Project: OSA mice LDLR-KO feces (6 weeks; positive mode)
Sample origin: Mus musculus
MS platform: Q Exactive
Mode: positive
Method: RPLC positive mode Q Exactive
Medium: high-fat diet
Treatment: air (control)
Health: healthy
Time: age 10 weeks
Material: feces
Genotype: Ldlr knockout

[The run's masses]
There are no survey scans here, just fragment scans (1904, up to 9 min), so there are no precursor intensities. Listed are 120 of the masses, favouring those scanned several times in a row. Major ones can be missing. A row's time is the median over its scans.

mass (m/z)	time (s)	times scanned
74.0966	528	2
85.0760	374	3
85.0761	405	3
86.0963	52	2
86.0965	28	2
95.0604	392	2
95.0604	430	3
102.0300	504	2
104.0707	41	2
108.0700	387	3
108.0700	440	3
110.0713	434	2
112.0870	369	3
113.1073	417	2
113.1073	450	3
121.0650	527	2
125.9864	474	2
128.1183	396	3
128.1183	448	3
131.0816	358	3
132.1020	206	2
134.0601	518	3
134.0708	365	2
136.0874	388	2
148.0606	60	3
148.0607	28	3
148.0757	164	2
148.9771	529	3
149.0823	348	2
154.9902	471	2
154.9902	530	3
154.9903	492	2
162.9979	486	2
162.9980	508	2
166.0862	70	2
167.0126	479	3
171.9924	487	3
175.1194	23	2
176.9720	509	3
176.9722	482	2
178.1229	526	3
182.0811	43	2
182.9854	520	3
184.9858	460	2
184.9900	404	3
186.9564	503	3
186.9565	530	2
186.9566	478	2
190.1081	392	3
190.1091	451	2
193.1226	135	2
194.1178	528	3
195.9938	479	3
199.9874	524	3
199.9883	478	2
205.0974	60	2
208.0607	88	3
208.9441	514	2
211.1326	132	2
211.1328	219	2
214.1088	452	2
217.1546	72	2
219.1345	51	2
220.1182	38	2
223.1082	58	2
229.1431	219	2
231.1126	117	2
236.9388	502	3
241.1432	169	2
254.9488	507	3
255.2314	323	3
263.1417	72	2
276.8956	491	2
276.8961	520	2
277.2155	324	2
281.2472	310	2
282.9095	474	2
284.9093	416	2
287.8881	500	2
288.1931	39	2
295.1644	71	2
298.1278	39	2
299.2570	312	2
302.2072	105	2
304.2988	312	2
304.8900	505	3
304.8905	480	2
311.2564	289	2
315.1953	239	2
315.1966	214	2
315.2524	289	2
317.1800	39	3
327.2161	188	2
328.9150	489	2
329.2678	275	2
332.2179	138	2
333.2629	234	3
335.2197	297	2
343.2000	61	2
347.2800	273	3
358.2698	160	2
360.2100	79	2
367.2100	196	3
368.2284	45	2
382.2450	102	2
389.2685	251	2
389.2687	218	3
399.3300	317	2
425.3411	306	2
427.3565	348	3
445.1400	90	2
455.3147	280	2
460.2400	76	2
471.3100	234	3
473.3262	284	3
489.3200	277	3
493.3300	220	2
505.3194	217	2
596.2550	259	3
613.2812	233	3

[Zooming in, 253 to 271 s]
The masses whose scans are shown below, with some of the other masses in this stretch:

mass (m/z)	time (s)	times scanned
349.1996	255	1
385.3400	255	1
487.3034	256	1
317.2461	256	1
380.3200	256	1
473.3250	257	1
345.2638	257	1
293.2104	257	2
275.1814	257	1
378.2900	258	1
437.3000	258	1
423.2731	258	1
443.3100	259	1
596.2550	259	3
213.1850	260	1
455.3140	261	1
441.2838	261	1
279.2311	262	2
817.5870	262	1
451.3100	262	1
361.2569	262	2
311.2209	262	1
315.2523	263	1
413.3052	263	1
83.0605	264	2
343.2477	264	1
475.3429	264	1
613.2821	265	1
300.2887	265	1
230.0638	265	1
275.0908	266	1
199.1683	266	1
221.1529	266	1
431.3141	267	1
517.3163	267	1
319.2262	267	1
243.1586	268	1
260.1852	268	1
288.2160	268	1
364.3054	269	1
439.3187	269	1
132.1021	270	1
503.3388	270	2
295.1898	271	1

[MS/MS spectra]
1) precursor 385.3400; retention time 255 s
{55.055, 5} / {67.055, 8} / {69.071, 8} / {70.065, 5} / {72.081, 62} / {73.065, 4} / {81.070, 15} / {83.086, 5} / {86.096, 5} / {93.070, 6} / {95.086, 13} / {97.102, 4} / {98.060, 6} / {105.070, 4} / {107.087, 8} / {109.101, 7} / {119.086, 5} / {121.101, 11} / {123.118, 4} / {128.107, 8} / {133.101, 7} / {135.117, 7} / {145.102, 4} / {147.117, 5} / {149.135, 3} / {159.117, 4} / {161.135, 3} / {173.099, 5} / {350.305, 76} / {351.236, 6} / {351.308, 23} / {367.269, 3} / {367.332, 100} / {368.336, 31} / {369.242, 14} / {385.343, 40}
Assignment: C22H45N2O3+; most likely C22H44N2O3 as [M+H]+. No structure assigned. (p = 0.96).
Annotated peaks: m/z 55.055 C4H7+; m/z 67.055 C5H7+; m/z 69.071 C5H9+; m/z 70.065 C4H8N+; m/z 72.081 C4H10N+; m/z 73.065 C4H9O+; m/z 81.070 C6H9+; m/z 83.086 C6H11+; m/z 86.096 C5H12N+; m/z 93.070 C7H9+; m/z 95.086 C7H11+; m/z 98.060 C5H8NO+; m/z 105.070 C8H9+; m/z 107.087 C8H11+; m/z 109.101 C8H13+; m/z 119.086 C9H11+; m/z 128.107 C7H14NO+; m/z 133.101 C10H13+; m/z 135.117 C10H15+; m/z 145.102 C11H13+; m/z 147.117 C11H15+; m/z 159.117 C12H15+; m/z 350.305 C22H40NO2+ (H2O + NH3 lost); m/z 367.332 C22H43N2O2+ (H2O lost); m/z 385.343 C22H45N2O3+ precursor

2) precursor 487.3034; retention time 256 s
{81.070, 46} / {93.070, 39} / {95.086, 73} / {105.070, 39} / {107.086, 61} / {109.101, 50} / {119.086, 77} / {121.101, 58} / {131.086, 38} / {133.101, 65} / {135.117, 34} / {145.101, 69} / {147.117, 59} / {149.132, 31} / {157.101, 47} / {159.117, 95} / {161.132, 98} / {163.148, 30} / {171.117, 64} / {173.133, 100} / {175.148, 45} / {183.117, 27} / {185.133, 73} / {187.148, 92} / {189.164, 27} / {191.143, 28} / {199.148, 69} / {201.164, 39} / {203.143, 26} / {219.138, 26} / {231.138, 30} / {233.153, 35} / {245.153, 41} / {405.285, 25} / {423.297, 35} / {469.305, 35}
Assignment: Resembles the [M+H]+ spectrum of ilexgeninA (CC1CCC2(C(=O)O)CCC3(C)C(=CCC4C5(C)CCC(O)C(C)(C(=O)O)C5CCC43C)C2C1(C)O, m/z 503.3367); the precursor differs by -CH4. Likely C29H42O6, observed as [M+H]+. The scaffold is a hypothesis.
Annotated peaks: m/z 81.070 C6H9+; m/z 93.070 C7H9+; m/z 95.086 C7H11+; m/z 105.070 C8H9+; m/z 107.086 C8H11+; m/z 109.101 C8H13+; m/z 119.086 C9H11+; m/z 131.086 C10H11+; m/z 133.101 C10H13+; m/z 135.117 C10H15+; m/z 145.101 C11H13+; m/z 147.117 C11H15+; m/z 149.132 C11H17+; m/z 157.101 C12H13+; m/z 159.117 C12H15+; m/z 161.132 C12H17+; m/z 163.148 C12H19+; m/z 171.117 C13H15+; m/z 173.133 C13H17+; m/z 175.148 C13H19+; m/z 183.117 C14H15+; m/z 185.133 C14H17+; m/z 187.148 C14H19+; m/z 189.164 C14H21+; m/z 199.148 C15H19+; m/z 201.164 C15H21+; m/z 203.143 C14H19O+; m/z 219.138 C14H19O2+; m/z 231.138 C15H19O2+

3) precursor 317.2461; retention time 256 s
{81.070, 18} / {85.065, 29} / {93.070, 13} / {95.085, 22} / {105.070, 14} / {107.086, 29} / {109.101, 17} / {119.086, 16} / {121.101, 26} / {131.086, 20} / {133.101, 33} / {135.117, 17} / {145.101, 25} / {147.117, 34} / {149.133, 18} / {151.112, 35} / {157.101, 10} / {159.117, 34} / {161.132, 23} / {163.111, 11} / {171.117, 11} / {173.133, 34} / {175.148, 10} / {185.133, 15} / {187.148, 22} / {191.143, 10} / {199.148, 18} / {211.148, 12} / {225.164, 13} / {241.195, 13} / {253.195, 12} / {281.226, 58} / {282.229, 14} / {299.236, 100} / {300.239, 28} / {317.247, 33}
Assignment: Level 3: C21H32O2 | [M+H]+ | pregnenolone or isomer | CC(=O)C1CCC2C3CC=C4CC(O)CCC4(C)C3CCC12C.
Annotated peaks: m/z 81.070 C6H9+; m/z 85.065 C5H9O+; m/z 93.070 C7H9+; m/z 95.085 C7H11+; m/z 105.070 C8H9+; m/z 107.086 C8H11+; m/z 109.101 C8H13+; m/z 119.086 C9H11+ (C12H22O2 lost); m/z 131.086 C10H11+ (C11H22O2 lost); m/z 133.101 C10H13+ (C11H20O2 lost); m/z 135.117 C10H15+ (C11H18O2 lost); m/z 145.101 C11H13+ (C10H20O2 lost); m/z 147.117 C11H15+ (C10H18O2 lost); m/z 149.133 C11H17+ (C10H16O2 lost); m/z 151.112 C10H15O+ (C11H18O lost); m/z 157.101 C12H13+ (C9H20O2 lost); m/z 159.117 C12H15+ (C9H18O2 lost); m/z 161.132 C12H17+ (C9H16O2 lost); m/z 171.117 C13H15+ (C8H18O2 lost); m/z 173.133 C13H17+ (C8H16O2 lost); m/z 175.148 C13H19+ (C8H14O2 lost); m/z 185.133 C14H17+ (C7H16O2 lost); m/z 187.148 C14H19+ (C7H14O2 lost); m/z 199.148 C15H19+ (C6H14O2 lost); m/z 241.195 C18H25+ (C3H8O2 lost); m/z 281.226 C21H29+ (2 H2O lost); m/z 299.236 C21H31O+ (H2O lost); m/z 317.247 C21H33O2+ precursor

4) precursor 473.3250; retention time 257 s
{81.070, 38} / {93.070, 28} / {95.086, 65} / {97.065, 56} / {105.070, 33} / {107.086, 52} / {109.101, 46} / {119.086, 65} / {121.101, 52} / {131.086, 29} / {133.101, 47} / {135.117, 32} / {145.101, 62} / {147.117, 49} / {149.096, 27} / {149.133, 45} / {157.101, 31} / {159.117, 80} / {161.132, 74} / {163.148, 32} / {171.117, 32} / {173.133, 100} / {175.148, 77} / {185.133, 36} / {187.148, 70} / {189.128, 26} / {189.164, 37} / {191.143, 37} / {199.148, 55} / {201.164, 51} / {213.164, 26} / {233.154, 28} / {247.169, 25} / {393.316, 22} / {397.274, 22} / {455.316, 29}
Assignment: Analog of ilexgeninA (CC1CCC2(C(=O)O)CCC3(C)C(=CCC4C5(C)CCC(O)C(C)(C(=O)O)C5CCC43C)C2C1(C)O); mass difference -30.0106, -CH2O. So [M+H]+ of C29H44O5. Treat the relationship as a lead only.
Annotated peaks: m/z 81.070 C6H9+; m/z 93.070 C7H9+; m/z 95.086 C7H11+; m/z 105.070 C8H9+; m/z 107.086 C8H11+; m/z 109.101 C8H13+; m/z 119.086 C9H11+; m/z 131.086 C10H11+; m/z 133.101 C10H13+; m/z 135.117 C10H15+; m/z 145.101 C11H13+; m/z 147.117 C11H15+; m/z 149.133 C11H17+; m/z 157.101 C12H13+; m/z 159.117 C12H15+; m/z 161.132 C12H17+; m/z 163.148 C12H19+; m/z 171.117 C13H15+; m/z 173.133 C13H17+; m/z 175.148 C13H19+; m/z 185.133 C14H17+; m/z 187.148 C14H19+; m/z 189.128 C13H17O+; m/z 189.164 C14H21+; m/z 191.143 C13H19O+; m/z 199.148 C15H19+; m/z 201.164 C15H21+; m/z 213.164 C16H21+; m/z 247.169 C16H23O2+; m/z 393.316 C28H41O+ (CH4O4 lost); m/z 455.316 C29H43O4+ (H2O lost)

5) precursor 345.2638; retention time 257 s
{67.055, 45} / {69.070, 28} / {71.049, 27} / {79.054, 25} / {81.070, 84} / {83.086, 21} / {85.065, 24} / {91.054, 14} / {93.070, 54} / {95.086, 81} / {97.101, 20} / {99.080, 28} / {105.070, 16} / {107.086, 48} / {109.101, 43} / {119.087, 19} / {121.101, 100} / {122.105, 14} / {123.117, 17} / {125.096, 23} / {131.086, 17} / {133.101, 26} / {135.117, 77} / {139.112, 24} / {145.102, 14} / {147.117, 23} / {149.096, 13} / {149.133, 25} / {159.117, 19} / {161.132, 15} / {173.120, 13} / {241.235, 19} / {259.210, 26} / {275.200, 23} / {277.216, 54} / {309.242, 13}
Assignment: C19H37O5+; most likely C19H36O5 as [M+H]+. No structure assigned. (p = 0.99). Likely class: Fatty Acyls.
Annotated peaks: m/z 67.055 C5H7+; m/z 69.070 C5H9+; m/z 71.049 C4H7O+; m/z 79.054 C6H7+; m/z 81.070 C6H9+; m/z 83.086 C6H11+; m/z 85.065 C5H9O+; m/z 91.054 C7H7+; m/z 93.070 C7H9+; m/z 95.086 C7H11+; m/z 97.101 C7H13+; m/z 99.080 C6H11O+; m/z 105.070 C8H9+; m/z 107.086 C8H11+; m/z 109.101 C8H13+; m/z 119.087 C9H11+; m/z 123.117 C9H15+; m/z 125.096 C8H13O+; m/z 131.086 C10H11+; m/z 133.101 C10H13+; m/z 135.117 C10H15+; m/z 139.112 C9H15O+; m/z 145.102 C11H13+; m/z 147.117 C11H15+; m/z 149.096 C10H13O+; m/z 149.133 C11H17+; m/z 159.117 C12H15+; m/z 161.132 C12H17+; m/z 275.200 C18H27O2+; m/z 277.216 C18H29O2+; m/z 309.242 C19H33O3+ (2 H2O lost)

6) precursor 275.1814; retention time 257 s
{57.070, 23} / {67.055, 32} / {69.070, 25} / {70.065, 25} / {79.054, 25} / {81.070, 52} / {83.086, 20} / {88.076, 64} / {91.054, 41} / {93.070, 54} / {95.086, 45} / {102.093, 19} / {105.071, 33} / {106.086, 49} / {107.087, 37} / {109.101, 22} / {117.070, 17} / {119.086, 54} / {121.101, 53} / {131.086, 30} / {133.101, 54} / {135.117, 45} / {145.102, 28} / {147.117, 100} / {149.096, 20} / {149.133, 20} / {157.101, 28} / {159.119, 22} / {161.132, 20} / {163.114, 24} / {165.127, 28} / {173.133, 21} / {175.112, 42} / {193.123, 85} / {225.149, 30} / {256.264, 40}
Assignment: Fragments with one fitting formula: 173.133 C13H17+, 157.101 C12H13+, 149.133 C11H17+, 147.117 C11H15+, 145.102 C11H13+, 135.117 C10H15+, 133.101 C10H13+, 131.086 C10H11+, 119.086 C9H11+, 117.070 C9H9+, 109.101 C8H13+, 106.086 C4H12NO2+, 102.093 C5H12NO+, 95.086 C7H11+, 93.070 C7H9+, 91.054 C7H7+, 83.086 C6H11+, 81.070 C6H9+, 79.054 C6H7+, 70.065 C4H8N+, 69.070 C5H9+, 67.055 C5H7+, 57.070 C4H9+. Possible markers: 91.054 (benzyl or tropylium), 70.065 (proline immonium). Formula: undetermined. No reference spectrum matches.

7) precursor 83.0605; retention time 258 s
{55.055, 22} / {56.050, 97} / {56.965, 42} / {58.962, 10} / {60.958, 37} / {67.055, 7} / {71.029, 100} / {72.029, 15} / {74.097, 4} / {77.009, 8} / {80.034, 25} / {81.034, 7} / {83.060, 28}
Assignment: The ion is C4H7N2+. A better scan would help confirm this. Some main peaks are unassigned, so the spectrum may be mixed.

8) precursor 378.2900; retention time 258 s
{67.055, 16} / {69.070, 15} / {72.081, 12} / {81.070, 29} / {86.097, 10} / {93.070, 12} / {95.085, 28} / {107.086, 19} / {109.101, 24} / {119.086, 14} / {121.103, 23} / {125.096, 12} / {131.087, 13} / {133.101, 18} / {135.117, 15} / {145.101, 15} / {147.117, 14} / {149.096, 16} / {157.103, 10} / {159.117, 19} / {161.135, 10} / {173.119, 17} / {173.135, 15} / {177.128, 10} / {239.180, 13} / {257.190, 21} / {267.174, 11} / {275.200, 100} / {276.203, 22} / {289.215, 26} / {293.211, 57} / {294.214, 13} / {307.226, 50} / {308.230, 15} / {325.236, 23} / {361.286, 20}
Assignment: Fragments with one fitting formula: 147.117 C11H15+, 145.101 C11H13+, 135.117 C10H15+, 133.101 C10H13+, 119.086 C9H11+, 109.101 C8H13+, 107.086 C8H11+, 95.085 C7H11+, 93.070 C7H9+, 86.097 C5H12N+, 81.070 C6H9+, 72.081 C4H10N+, 69.070 C5H9+, 67.055 C5H7+. Formula: undetermined. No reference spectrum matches.

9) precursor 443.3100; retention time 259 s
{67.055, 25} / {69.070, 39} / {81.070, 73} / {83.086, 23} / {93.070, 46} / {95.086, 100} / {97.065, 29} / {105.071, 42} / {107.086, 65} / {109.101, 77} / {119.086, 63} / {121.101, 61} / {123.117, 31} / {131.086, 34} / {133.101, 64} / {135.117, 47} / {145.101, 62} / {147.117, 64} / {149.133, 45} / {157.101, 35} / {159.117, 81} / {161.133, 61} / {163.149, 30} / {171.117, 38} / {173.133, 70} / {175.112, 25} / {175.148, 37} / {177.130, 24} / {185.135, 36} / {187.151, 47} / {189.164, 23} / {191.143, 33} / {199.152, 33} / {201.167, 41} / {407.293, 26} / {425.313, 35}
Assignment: Fragments with one fitting formula: 173.133 C13H17+, 163.149 C12H19+, 161.133 C12H17+, 159.117 C12H15+, 157.101 C12H13+, 149.133 C11H17+, 147.117 C11H15+, 145.101 C11H13+, 135.117 C10H15+, 133.101 C10H13+, 131.086 C10H11+, 123.117 C9H15+, 119.086 C9H11+, 109.101 C8H13+, 107.086 C8H11+, 105.071 C8H9+, 95.086 C7H11+, 93.070 C7H9+, 83.086 C6H11+, 81.070 C6H9+, 69.070 C5H9+, 67.055 C5H7+. Candidate ion formulas, none certain: C27H43N2OS+ 0.23; C23H43N2O6+ 0.20. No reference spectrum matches.

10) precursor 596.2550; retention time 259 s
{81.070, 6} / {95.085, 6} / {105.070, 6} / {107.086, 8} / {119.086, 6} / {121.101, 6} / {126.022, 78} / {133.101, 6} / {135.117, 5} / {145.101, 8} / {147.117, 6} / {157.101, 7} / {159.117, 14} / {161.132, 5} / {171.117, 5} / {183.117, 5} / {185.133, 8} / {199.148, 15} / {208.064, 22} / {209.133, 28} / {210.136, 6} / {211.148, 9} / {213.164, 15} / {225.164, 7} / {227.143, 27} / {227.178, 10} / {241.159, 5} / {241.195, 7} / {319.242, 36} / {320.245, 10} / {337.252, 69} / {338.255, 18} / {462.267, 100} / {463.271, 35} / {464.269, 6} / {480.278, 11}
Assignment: [M+H]+ of C26H45NO10S2; a weak lead is 3-Sulfocholyltaurine, CC(CCC(=O)NCCS(=O)(=O)O)C1CCC2C3C(O)CC4CC(OS(=O)(=O)O)CCC4(C)C3CC(O)C12C or something close to it. (p = 0.52).
Possible structures for C26H45NO10S2 [M+H]+ (probability): 3-Sulfocholyltaurine, CC(CCC(=O)NCCS(=O)(=O)O)C1CCC2C3C(O)CC4CC(OS(=O)(=O)O)CCC4(C)C3CC(O)C12C, p=0.40; CC(CCC(=O)NCCS(=O)(=O)O)C1CCC2C3C(OS(=O)(=O)O)CC4CC(O)CCC4(C)C3CC(O)C12C, p=0.13; CC(CCC(=O)NCCS(=O)(=O)O)C1CCC2C3C(OS(=O)(=O)O)C(O)C4CC(O)CCC4(C)C3CCC12C, p=0.06; none of these, p=0.41
Annotated peaks: m/z 81.070 C6H9+; m/z 95.085 C7H11+; m/z 105.070 C8H9+; m/z 107.086 C8H11+; m/z 119.086 C9H11+; m/z 126.022 C2H8NO3S+; m/z 133.101 C10H13+; m/z 135.117 C10H15+; m/z 145.101 C11H13+; m/z 147.117 C11H15+; m/z 157.101 C12H13+; m/z 159.117 C12H15+; m/z 161.132 C12H17+; m/z 171.117 C13H15+; m/z 183.117 C14H15+; m/z 185.133 C14H17+; m/z 199.148 C15H19+; m/z 208.064 C7H14NO4S+; m/z 209.133 C16H17+; m/z 211.148 C16H19+; m/z 213.164 C16H21+; m/z 225.164 C17H21+; m/z 227.143 C16H19O+; m/z 227.178 C17H23+; m/z 241.159 C17H21O+; m/z 241.195 C18H25+; m/z 319.242 C24H31+; m/z 337.252 C24H33O+

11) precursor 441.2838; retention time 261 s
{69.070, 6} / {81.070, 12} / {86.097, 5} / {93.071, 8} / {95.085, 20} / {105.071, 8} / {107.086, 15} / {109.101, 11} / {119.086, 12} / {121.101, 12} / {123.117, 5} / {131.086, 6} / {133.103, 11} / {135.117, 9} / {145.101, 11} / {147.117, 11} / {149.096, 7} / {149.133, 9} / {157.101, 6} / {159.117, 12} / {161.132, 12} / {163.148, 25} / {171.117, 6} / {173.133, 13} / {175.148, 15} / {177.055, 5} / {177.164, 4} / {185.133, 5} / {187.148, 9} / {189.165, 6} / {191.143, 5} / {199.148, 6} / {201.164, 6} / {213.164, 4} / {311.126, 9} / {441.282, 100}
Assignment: Fragments with one fitting formula: 173.133 C13H17+, 159.117 C12H15+, 157.101 C12H13+, 149.133 C11H17+, 147.117 C11H15+, 145.101 C11H13+, 135.117 C10H15+, 131.086 C10H11+, 123.117 C9H15+, 119.086 C9H11+, 109.101 C8H13+, 107.086 C8H11+, 95.085 C7H11+, 93.071 C7H9+, 86.097 C5H12N+, 81.070 C6H9+, 69.070 C5H9+. Possible markers: 86.097 (leucine or isoleucine immonium). Formula: undetermined. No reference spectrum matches.

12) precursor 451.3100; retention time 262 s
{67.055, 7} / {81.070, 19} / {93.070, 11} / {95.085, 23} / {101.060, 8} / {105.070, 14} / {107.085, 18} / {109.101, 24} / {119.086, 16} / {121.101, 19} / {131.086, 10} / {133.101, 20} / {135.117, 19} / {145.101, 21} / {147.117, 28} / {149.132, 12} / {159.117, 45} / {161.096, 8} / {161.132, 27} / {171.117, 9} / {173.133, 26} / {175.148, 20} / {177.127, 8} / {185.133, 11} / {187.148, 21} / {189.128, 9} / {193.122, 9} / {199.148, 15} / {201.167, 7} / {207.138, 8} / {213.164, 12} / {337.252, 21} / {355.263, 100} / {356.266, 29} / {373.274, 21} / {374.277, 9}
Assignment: Fragments with one fitting formula: 173.133 C13H17+, 159.117 C12H15+, 149.132 C11H17+, 147.117 C11H15+, 145.101 C11H13+, 135.117 C10H15+, 133.101 C10H13+, 131.086 C10H11+, 119.086 C9H11+, 109.101 C8H13+, 107.085 C8H11+, 105.070 C8H9+, 95.085 C7H11+, 93.070 C7H9+, 81.070 C6H9+, 67.055 C5H7+. Formula: undetermined. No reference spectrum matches.

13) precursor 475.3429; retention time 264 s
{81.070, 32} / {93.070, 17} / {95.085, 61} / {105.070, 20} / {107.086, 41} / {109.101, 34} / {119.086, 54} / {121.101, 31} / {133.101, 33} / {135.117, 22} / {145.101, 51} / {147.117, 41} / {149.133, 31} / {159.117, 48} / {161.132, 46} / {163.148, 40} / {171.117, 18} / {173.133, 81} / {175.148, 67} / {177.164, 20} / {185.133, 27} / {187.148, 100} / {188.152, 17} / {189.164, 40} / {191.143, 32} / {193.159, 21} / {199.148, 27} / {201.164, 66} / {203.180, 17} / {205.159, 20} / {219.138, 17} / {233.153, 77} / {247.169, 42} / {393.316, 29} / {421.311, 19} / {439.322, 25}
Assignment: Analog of ilexgeninA (CC1CCC2(C(=O)O)CCC3(C)C(=CCC4C5(C)CCC(O)C(C)(C(=O)O)C5CCC43C)C2C1(C)O); mass difference -27.9949, -CO. Formula C29H46O5, [M+H]+. The link is tentative.
Annotated peaks: m/z 81.070 C6H9+; m/z 93.070 C7H9+; m/z 95.085 C7H11+; m/z 105.070 C8H9+; m/z 107.086 C8H11+; m/z 109.101 C8H13+; m/z 119.086 C9H11+; m/z 133.101 C10H13+; m/z 135.117 C10H15+; m/z 145.101 C11H13+; m/z 147.117 C11H15+; m/z 149.133 C11H17+; m/z 159.117 C12H15+; m/z 161.132 C12H17+; m/z 163.148 C12H19+; m/z 171.117 C13H15+; m/z 173.133 C13H17+; m/z 175.148 C13H19+; m/z 177.164 C13H21+; m/z 185.133 C14H17+; m/z 187.148 C14H19+; m/z 189.164 C14H21+; m/z 191.143 C13H19O+; m/z 193.159 C13H21O+; m/z 199.148 C15H19+; m/z 201.164 C15H21+; m/z 219.138 C14H19O2+; m/z 247.169 C16H23O2+; m/z 393.316 C28H41O+; m/z 421.311 C29H41O2+ (3 H2O lost); m/z 439.322 C29H43O3+ (2 H2O lost)

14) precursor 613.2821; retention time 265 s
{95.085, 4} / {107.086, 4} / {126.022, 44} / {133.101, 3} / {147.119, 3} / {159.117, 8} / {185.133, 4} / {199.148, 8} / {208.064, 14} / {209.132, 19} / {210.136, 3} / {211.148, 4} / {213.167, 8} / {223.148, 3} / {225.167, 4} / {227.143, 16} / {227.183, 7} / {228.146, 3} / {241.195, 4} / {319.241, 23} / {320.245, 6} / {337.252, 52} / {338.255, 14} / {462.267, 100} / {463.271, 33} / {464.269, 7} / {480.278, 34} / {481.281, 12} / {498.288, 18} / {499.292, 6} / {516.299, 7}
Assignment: [M+NH4]+ of C26H45NO10S2; a weak lead is 3-Sulfocholyltaurine, CC(CCC(=O)NCCS(=O)(=O)O)C1CCC2C3C(O)CC4CC(OS(=O)(=O)O)CCC4(C)C3CC(O)C12C or something close to it. (p = 0.52). Likely class: Steroids and steroid derivatives.
Possible structures for C26H45NO10S2 [M+NH4]+ (probability): 3-Sulfocholyltaurine, CC(CCC(=O)NCCS(=O)(=O)O)C1CCC2C3C(O)CC4CC(OS(=O)(=O)O)CCC4(C)C3CC(O)C12C, p=0.28; CC(CCC(=O)NCCS(=O)(=O)O)C1CCC2C3C(OS(=O)(=O)O)CC4CC(O)CCC4(C)C3CC(O)C12C, p=0.14; CC(CCC(=O)NCCS(=O)(=O)O)C1CCC2C3C(O)CC4CC(O)CCC4(C)C3CC(OS(=O)(=O)O)C12C (in silico), p=0.03; none of these, p=0.55
Annotated peaks: m/z 107.086 C8H11+; m/z 126.022 C2H8NO3S+; m/z 159.117 C12H15+; m/z 199.148 C15H19+; m/z 208.064 C7H14NO4S+; m/z 211.148 C16H19+; m/z 213.167 C13H25S+; m/z 227.143 C16H19O+; m/z 227.183 C14H27S+; m/z 498.288 C23H48NO6S2+ (C3HNO4 lost); m/z 516.299 C26H46NO7S+ (H3NO3S lost)

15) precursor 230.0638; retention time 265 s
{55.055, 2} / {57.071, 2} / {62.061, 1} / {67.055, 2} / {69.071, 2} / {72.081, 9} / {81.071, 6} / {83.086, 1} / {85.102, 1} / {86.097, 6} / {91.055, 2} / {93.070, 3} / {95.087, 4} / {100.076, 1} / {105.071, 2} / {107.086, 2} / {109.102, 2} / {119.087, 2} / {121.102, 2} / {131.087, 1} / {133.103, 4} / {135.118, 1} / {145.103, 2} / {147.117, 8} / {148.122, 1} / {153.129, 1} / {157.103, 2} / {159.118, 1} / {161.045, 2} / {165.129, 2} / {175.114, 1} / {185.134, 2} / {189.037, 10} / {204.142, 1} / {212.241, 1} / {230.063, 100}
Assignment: Fragments with one fitting formula: 105.071 C8H9+, 91.055 C7H7+, 72.081 C4H10N+, 62.061 C2H8NO+. Possible markers: 91.055 (benzyl or tropylium). Formula: undetermined. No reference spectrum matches.

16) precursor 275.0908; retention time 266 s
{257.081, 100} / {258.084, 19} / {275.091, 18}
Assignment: C15H15O5+; most likely C15H14O5 as [M+H]+. No structure assigned. (p = 0.96).
Possible structures for C15H14O5 [M+H]+ (probability): 10-deoxygerfelin, Cc1cc(O)cc(Oc2cc(C)c(C(=O)O)c(O)c2)c1, p=0.27; none of these, p=0.73
Annotated peaks: m/z 257.081 C15H13O4+ (H2O lost); m/z 275.091 C15H15O5+ precursor

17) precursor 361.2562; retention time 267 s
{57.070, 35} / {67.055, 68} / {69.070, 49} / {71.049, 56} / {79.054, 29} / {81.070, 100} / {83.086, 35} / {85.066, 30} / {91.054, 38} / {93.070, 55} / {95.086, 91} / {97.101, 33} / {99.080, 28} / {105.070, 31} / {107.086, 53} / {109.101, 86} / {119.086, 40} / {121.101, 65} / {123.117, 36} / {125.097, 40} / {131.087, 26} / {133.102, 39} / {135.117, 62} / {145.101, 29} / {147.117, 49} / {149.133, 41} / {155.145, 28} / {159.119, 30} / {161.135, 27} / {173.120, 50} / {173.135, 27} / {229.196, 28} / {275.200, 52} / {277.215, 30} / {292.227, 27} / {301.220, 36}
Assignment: C19H37O6+; most likely C19H36O6 as [M+H]+. No structure assigned. (p = 0.97).
Annotated peaks: m/z 57.070 C4H9+; m/z 67.055 C5H7+; m/z 69.070 C5H9+; m/z 71.049 C4H7O+; m/z 79.054 C6H7+; m/z 81.070 C6H9+; m/z 83.086 C6H11+; m/z 85.066 C5H9O+; m/z 91.054 C7H7+; m/z 93.070 C7H9+; m/z 95.086 C7H11+; m/z 97.101 C7H13+; m/z 99.080 C6H11O+; m/z 105.070 C8H9+; m/z 107.086 C8H11+; m/z 109.101 C8H13+; m/z 119.086 C9H11+; m/z 123.117 C9H15+; m/z 125.097 C8H13O+; m/z 133.102 C10H13+; m/z 135.117 C10H15+; m/z 145.101 C11H13+; m/z 147.117 C11H15+; m/z 149.133 C11H17+; m/z 229.196 C17H25+; m/z 275.200 C18H27O2+; m/z 277.215 C18H29O2+

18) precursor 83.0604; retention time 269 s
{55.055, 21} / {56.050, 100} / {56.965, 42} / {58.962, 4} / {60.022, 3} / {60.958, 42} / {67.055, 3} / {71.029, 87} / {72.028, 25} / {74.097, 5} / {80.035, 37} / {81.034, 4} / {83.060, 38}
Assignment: The ion is C4H7N2+. A better scan would help confirm this. Some main peaks are unassigned, so the spectrum may be mixed.

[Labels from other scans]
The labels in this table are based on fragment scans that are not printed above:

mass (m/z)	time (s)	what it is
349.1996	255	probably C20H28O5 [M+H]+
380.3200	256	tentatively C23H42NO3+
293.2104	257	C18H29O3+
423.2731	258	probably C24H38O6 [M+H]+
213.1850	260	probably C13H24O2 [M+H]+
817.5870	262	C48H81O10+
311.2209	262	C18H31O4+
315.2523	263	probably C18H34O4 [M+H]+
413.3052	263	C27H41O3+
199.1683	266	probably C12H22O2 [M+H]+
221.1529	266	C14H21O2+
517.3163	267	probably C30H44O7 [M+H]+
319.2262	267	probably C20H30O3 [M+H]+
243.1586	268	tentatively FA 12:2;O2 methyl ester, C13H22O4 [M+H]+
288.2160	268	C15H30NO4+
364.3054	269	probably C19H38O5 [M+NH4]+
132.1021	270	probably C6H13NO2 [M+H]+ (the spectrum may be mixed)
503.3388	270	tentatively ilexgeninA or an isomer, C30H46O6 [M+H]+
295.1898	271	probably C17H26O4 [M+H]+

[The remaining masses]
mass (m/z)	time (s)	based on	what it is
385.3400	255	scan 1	probably C22H44N2O3 [M+H]+
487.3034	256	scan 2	probably C29H42O6 [M+H]+
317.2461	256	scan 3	tentatively pregnenolone or an isomer, C21H32O2 [M+H]+
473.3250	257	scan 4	probably C29H44O5 [M+H]+
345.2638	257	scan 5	probably C19H36O5 [M+H]+
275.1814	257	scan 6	unknown
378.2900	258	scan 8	unknown
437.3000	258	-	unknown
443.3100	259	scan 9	unknown
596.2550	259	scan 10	tentatively 3-Sulfocholyltaurine or an isomer, C26H45NO10S2 [M+H]+
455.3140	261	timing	probably [M+H-H2O]+ of the molecule that gives 473.3250 (C29H44O5)
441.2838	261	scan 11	unknown
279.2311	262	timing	probably [M+H-2H2O]+ of the molecule that gives 315.2523 (C18H34O4)
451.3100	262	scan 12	unknown
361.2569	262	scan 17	probably C19H36O6 [M+H]+
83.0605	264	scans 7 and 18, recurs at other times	probably C4H7N2+ (the spectrum may be mixed) (perhaps background, or a peak's tail)
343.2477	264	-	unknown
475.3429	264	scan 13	probably C29H46O5 [M+H]+
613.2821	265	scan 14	tentatively 3-Sulfocholyltaurine or an isomer, C26H45NO10S2 [M+NH4]+
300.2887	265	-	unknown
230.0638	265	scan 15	unknown
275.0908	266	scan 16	probably C15H14O5 [M+H]+
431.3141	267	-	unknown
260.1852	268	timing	probably [M+NH4]+ of the molecule that gives 243.1586 (tentatively FA 12:2;O2 methyl ester)
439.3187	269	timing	probably [M+H-2H2O]+ of the molecule that gives 475.3429 (C29H46O5)

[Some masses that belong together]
- At 257 s, 2 masses probably come from one molecule, C29H44O5: 473.3250 [M+H]+ and 455.3140 [M+H-H2O]+.
- At 263 s, 2 masses probably come from one molecule, C18H34O4: 315.2523 [M+H]+ and 279.2311 [M+H-2H2O]+.
- At 264 s, 2 masses probably come from one molecule, C29H46O5: 475.3429 [M+H]+ and 439.3187 [M+H-2H2O]+.
- At 268 s, 2 masses probably come from one molecule, tentatively FA 12:2;O2 methyl ester (C13H22O4): 243.1586 [M+H]+ and 260.1852 [M+NH4]+.